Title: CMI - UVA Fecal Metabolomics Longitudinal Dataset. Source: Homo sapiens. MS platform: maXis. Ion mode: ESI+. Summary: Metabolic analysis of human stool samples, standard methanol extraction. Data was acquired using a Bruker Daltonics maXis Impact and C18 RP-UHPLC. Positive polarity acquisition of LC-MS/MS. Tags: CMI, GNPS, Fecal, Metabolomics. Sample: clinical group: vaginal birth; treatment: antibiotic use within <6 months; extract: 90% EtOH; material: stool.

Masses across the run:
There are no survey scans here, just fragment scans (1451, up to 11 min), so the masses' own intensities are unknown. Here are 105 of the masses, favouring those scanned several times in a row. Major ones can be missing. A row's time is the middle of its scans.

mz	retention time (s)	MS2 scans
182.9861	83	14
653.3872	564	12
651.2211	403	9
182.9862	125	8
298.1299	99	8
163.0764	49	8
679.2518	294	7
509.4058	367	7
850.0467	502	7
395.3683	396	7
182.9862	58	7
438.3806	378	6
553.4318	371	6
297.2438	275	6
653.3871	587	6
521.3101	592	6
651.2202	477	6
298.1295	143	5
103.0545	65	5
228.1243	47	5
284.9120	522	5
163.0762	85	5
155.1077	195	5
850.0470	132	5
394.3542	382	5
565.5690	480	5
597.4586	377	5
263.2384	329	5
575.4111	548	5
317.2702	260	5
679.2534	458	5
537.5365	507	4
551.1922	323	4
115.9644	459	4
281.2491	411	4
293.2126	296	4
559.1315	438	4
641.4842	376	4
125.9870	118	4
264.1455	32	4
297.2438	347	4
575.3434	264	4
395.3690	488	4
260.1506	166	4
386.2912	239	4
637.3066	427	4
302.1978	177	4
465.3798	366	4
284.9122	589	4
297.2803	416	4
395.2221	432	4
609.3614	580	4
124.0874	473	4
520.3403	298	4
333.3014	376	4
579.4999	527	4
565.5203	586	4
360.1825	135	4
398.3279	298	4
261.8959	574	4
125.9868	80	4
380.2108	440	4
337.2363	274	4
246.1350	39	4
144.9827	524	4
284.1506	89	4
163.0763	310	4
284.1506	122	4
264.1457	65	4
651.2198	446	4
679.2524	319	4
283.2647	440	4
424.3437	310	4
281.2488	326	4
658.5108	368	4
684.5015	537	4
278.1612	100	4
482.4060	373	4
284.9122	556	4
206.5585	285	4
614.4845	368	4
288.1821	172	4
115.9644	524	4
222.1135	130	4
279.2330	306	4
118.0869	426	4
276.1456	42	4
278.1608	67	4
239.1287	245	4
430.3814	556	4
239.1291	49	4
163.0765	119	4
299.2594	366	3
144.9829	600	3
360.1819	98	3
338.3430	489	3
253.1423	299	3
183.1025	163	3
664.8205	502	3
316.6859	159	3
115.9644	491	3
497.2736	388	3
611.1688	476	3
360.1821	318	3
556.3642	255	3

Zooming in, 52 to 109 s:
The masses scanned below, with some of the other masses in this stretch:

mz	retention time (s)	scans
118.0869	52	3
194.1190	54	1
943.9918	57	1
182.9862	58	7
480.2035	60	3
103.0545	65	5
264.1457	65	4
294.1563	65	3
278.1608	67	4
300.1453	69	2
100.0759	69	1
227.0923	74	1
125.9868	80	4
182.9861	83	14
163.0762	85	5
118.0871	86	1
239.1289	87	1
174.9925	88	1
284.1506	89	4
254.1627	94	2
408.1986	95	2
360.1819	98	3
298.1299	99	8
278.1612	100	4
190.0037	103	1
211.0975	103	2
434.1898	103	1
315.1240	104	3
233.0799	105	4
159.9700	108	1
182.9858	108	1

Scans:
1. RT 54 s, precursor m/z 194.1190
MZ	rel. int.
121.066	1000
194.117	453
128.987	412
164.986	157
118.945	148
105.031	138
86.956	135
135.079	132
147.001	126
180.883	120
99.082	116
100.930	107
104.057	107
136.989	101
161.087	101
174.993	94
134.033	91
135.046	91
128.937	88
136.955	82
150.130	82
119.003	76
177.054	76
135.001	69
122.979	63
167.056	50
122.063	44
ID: Best ion formula, uncertain: C11H16NO2+.

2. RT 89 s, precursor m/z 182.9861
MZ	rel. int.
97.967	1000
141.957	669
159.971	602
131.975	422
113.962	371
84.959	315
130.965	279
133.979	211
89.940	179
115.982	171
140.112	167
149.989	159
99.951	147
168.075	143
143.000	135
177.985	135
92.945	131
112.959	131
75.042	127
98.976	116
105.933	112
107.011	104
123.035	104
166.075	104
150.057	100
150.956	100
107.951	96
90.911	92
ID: Likely inorganic or metal-containing ion.

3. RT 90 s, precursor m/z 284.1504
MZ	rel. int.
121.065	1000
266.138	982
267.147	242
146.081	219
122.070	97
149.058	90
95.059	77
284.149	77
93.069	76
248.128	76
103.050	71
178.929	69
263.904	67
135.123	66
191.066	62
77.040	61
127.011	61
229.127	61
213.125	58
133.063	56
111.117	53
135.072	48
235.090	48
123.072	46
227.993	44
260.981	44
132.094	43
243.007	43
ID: Best ion formula, uncertain: C14H22NO5+. This scan alone may not settle the call.
Peak assignments:
284.149 precursor
267.147 C14H21NO4+•
146.081 C6H12NO3+ (C8H10O2 lost)
121.065 C8H9O+ (C6H13NO4 lost)
111.117 C8H15+ (C6H7NO5 lost)
77.040 C6H5+

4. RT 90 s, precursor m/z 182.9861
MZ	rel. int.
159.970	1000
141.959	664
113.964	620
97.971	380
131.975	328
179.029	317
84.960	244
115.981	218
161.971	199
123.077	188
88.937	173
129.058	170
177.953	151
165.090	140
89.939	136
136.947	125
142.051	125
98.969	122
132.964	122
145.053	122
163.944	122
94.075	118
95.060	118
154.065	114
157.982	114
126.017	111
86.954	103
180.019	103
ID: Likely inorganic or metal-containing ion.

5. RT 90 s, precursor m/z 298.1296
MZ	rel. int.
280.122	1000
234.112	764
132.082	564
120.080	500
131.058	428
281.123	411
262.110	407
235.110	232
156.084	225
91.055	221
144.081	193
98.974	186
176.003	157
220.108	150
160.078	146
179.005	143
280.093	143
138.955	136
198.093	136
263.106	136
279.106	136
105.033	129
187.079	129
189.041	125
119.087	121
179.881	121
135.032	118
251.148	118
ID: Best ion formula, uncertain: C14H20NO6+.

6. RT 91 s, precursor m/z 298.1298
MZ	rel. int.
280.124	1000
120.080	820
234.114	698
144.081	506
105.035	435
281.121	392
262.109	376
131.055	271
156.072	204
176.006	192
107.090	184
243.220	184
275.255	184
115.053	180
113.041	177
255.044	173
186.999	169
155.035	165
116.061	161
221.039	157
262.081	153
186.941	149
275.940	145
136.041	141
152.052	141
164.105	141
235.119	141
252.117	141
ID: Best ion formula, uncertain: C14H20NO6+. Some main peaks are unassigned, so the spectrum may be mixed.

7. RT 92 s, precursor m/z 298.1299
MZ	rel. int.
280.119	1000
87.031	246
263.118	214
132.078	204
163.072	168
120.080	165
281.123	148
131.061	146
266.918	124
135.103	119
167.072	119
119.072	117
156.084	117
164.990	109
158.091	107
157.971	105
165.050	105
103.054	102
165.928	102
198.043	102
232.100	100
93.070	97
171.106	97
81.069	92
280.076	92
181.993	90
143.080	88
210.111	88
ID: Best ion formula, uncertain: C14H20NO6+.
Peak assignments:
280.119 C14H18NO5+ (H2O lost)
263.118 C14H17NO4+•
167.072 C9H11O3+ (C5H9NO3 lost)
135.103 C6H15O3+ (C8H5NO3 lost)
119.072 C8H9N+•
103.054 C8H7+ (C6H13NO6 lost)
93.070 C7H9+

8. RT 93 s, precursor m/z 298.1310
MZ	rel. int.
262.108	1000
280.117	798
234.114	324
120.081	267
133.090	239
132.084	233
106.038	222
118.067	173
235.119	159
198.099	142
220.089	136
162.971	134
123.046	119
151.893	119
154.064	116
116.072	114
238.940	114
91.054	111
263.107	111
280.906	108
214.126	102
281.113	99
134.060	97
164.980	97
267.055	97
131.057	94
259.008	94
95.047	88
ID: The ion is C14H20NO6+. This scan alone may not settle the call.

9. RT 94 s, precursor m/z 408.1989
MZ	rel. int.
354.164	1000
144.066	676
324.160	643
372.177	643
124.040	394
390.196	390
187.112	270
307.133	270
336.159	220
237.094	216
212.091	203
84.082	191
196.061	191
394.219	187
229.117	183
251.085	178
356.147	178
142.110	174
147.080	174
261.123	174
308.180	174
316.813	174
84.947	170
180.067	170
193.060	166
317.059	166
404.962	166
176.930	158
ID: Neutral losses: 2 H2O to 372.177. Fragments with one fitting formula: 144.066 C6H10NO3+.

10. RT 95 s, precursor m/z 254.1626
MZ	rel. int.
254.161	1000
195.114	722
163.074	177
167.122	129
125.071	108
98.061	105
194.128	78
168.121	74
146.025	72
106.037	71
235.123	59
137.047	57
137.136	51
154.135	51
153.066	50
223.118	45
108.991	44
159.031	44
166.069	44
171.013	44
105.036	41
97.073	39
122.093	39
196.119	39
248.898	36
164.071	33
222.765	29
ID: Fragments with one fitting formula: 153.066 C7H9N2O2+.

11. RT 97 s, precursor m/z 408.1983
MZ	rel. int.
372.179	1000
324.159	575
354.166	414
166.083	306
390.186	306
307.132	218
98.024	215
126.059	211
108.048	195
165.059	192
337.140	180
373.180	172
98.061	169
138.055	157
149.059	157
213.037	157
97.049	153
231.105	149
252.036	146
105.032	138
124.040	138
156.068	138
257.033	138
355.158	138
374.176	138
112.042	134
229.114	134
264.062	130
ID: Neutral losses: 2 H2O to 372.179, 3 H2O to 354.166. Fragments with one fitting formula: 124.040 C6H6NO2+, 98.061 C5H8NO+, 98.024 C4H4NO2+.

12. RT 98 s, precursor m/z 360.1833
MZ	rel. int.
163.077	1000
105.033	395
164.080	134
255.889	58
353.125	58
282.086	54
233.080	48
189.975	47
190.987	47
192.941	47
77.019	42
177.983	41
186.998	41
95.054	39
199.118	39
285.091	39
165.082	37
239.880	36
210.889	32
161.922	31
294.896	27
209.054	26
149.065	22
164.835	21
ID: The ion is C20H26NO5+. This scan alone may not settle the call.
Peak assignments:
163.077 C10H11O2+ (C10H15NO3 lost)
105.033 C7H5O+

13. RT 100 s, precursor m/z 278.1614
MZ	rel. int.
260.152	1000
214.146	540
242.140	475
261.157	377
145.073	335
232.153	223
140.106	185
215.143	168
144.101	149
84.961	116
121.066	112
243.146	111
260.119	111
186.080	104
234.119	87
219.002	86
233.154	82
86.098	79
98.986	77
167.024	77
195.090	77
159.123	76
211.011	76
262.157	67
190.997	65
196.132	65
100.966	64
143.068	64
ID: Best ion formula, uncertain: C12H24NO6+. This scan alone may not settle the call.

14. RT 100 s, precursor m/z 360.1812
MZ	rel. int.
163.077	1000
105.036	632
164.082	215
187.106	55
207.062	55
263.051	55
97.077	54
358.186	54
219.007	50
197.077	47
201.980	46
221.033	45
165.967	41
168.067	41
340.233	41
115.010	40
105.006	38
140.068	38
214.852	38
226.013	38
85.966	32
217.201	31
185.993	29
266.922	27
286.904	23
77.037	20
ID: The ion is C20H26NO5+. This scan alone may not settle the call. Some main peaks are unassigned, so the spectrum may be mixed.

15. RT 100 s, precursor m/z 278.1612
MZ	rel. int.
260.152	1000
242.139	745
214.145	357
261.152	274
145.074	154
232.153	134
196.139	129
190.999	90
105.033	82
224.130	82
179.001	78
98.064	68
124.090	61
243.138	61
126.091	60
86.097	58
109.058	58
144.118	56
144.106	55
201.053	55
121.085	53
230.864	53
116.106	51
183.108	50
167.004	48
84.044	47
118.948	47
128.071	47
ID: Best ion formula, uncertain: C12H24NO6+. This scan alone may not settle the call.

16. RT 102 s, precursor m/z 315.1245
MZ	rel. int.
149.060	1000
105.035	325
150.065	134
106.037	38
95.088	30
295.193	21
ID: Best ion formula, uncertain: C18H19O5+. Another ion of the same compound would help confirm this.
Peak assignments:
149.060 C9H9O2+ (C9H10O3 lost)
105.035 C7H5O+

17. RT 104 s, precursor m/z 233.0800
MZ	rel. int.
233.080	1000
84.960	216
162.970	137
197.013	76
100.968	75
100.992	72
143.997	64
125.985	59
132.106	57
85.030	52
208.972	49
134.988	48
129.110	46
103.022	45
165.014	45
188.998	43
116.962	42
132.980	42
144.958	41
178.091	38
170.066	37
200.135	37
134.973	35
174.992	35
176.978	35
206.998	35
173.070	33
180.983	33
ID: Best ion formula, uncertain: C11H14NaO4+. Another ion of the same compound would help confirm this.

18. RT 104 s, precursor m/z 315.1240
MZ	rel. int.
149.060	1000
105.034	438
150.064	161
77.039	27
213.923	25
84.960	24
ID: Best ion formula, uncertain: C18H19O5+. Another ion of the same compound would help confirm this.
Peak assignments:
149.060 C9H9O2+ (C9H10O3 lost)
105.034 C7H5O+

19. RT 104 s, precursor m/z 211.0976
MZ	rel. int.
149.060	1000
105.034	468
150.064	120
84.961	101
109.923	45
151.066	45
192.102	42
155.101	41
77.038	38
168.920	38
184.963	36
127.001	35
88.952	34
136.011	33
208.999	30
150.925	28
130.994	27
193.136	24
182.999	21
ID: [M+H]+ of C11H14O4, probably 2-(2-Hydroxyethoxy)ethyl benzoate, O=C(OCCOCCO)c1ccccc1. Likely class: Benzene and substituted derivatives. This scan alone may not settle the call.
Peak assignments:
149.060 C9H9O2+ (piece *CCOC(=O)c1ccccc1)
105.034 C7H5O+ benzoyl
Structure candidates for C11H14O4 [M+H]+, most likely first:
2-(2-Hydroxyethoxy)ethyl benzoate, O=C(OCCOCCO)c1ccccc1 (0.77)
other (0.23)

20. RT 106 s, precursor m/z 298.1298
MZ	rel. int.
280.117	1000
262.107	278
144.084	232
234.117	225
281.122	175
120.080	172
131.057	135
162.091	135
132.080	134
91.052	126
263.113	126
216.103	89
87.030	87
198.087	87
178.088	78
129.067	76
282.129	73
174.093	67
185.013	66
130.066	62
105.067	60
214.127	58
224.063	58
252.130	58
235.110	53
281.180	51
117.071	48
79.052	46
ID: The ion is C14H20NO6+. This scan alone may not settle the call.

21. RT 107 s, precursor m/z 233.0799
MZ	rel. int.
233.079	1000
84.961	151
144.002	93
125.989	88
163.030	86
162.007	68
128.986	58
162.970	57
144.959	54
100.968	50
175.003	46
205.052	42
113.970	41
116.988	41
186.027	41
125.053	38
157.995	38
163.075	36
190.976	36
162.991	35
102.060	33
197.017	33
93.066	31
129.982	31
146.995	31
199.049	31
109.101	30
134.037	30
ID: Best ion formula, uncertain: C11H14NaO4+. Another ion of the same compound would help confirm this.

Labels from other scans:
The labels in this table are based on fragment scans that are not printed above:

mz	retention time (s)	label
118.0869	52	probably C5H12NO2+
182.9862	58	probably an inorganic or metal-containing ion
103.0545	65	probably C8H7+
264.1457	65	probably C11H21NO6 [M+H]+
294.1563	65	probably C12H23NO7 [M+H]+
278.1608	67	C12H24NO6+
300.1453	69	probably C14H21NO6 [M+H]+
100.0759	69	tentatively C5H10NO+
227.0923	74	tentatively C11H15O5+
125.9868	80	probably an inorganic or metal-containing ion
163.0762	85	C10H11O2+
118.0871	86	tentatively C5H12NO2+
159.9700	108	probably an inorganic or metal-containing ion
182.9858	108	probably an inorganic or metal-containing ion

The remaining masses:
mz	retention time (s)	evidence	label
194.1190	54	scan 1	tentatively C11H16NO2+
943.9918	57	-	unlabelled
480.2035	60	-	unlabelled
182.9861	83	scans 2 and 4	probably an inorganic or metal-containing ion
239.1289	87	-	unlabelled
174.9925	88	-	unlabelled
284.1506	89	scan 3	tentatively C14H22NO5+
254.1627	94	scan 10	unlabelled
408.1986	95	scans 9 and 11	unlabelled
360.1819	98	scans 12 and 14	probably C20H26NO5+
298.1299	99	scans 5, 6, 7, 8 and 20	tentatively C14H20NO6+
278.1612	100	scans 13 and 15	tentatively C12H24NO6+
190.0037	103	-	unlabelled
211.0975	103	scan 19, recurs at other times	likely 2-(2-Hydroxyethoxy)ethyl benzoate, C11H14O4 [M+H]+, usually a lab contaminant (perhaps background, or a peak's tail)
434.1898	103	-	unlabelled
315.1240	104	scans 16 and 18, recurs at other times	tentatively C18H19O5+ (perhaps background, or a peak's tail)
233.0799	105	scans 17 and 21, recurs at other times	tentatively C11H14NaO4+ (perhaps background, or a peak's tail)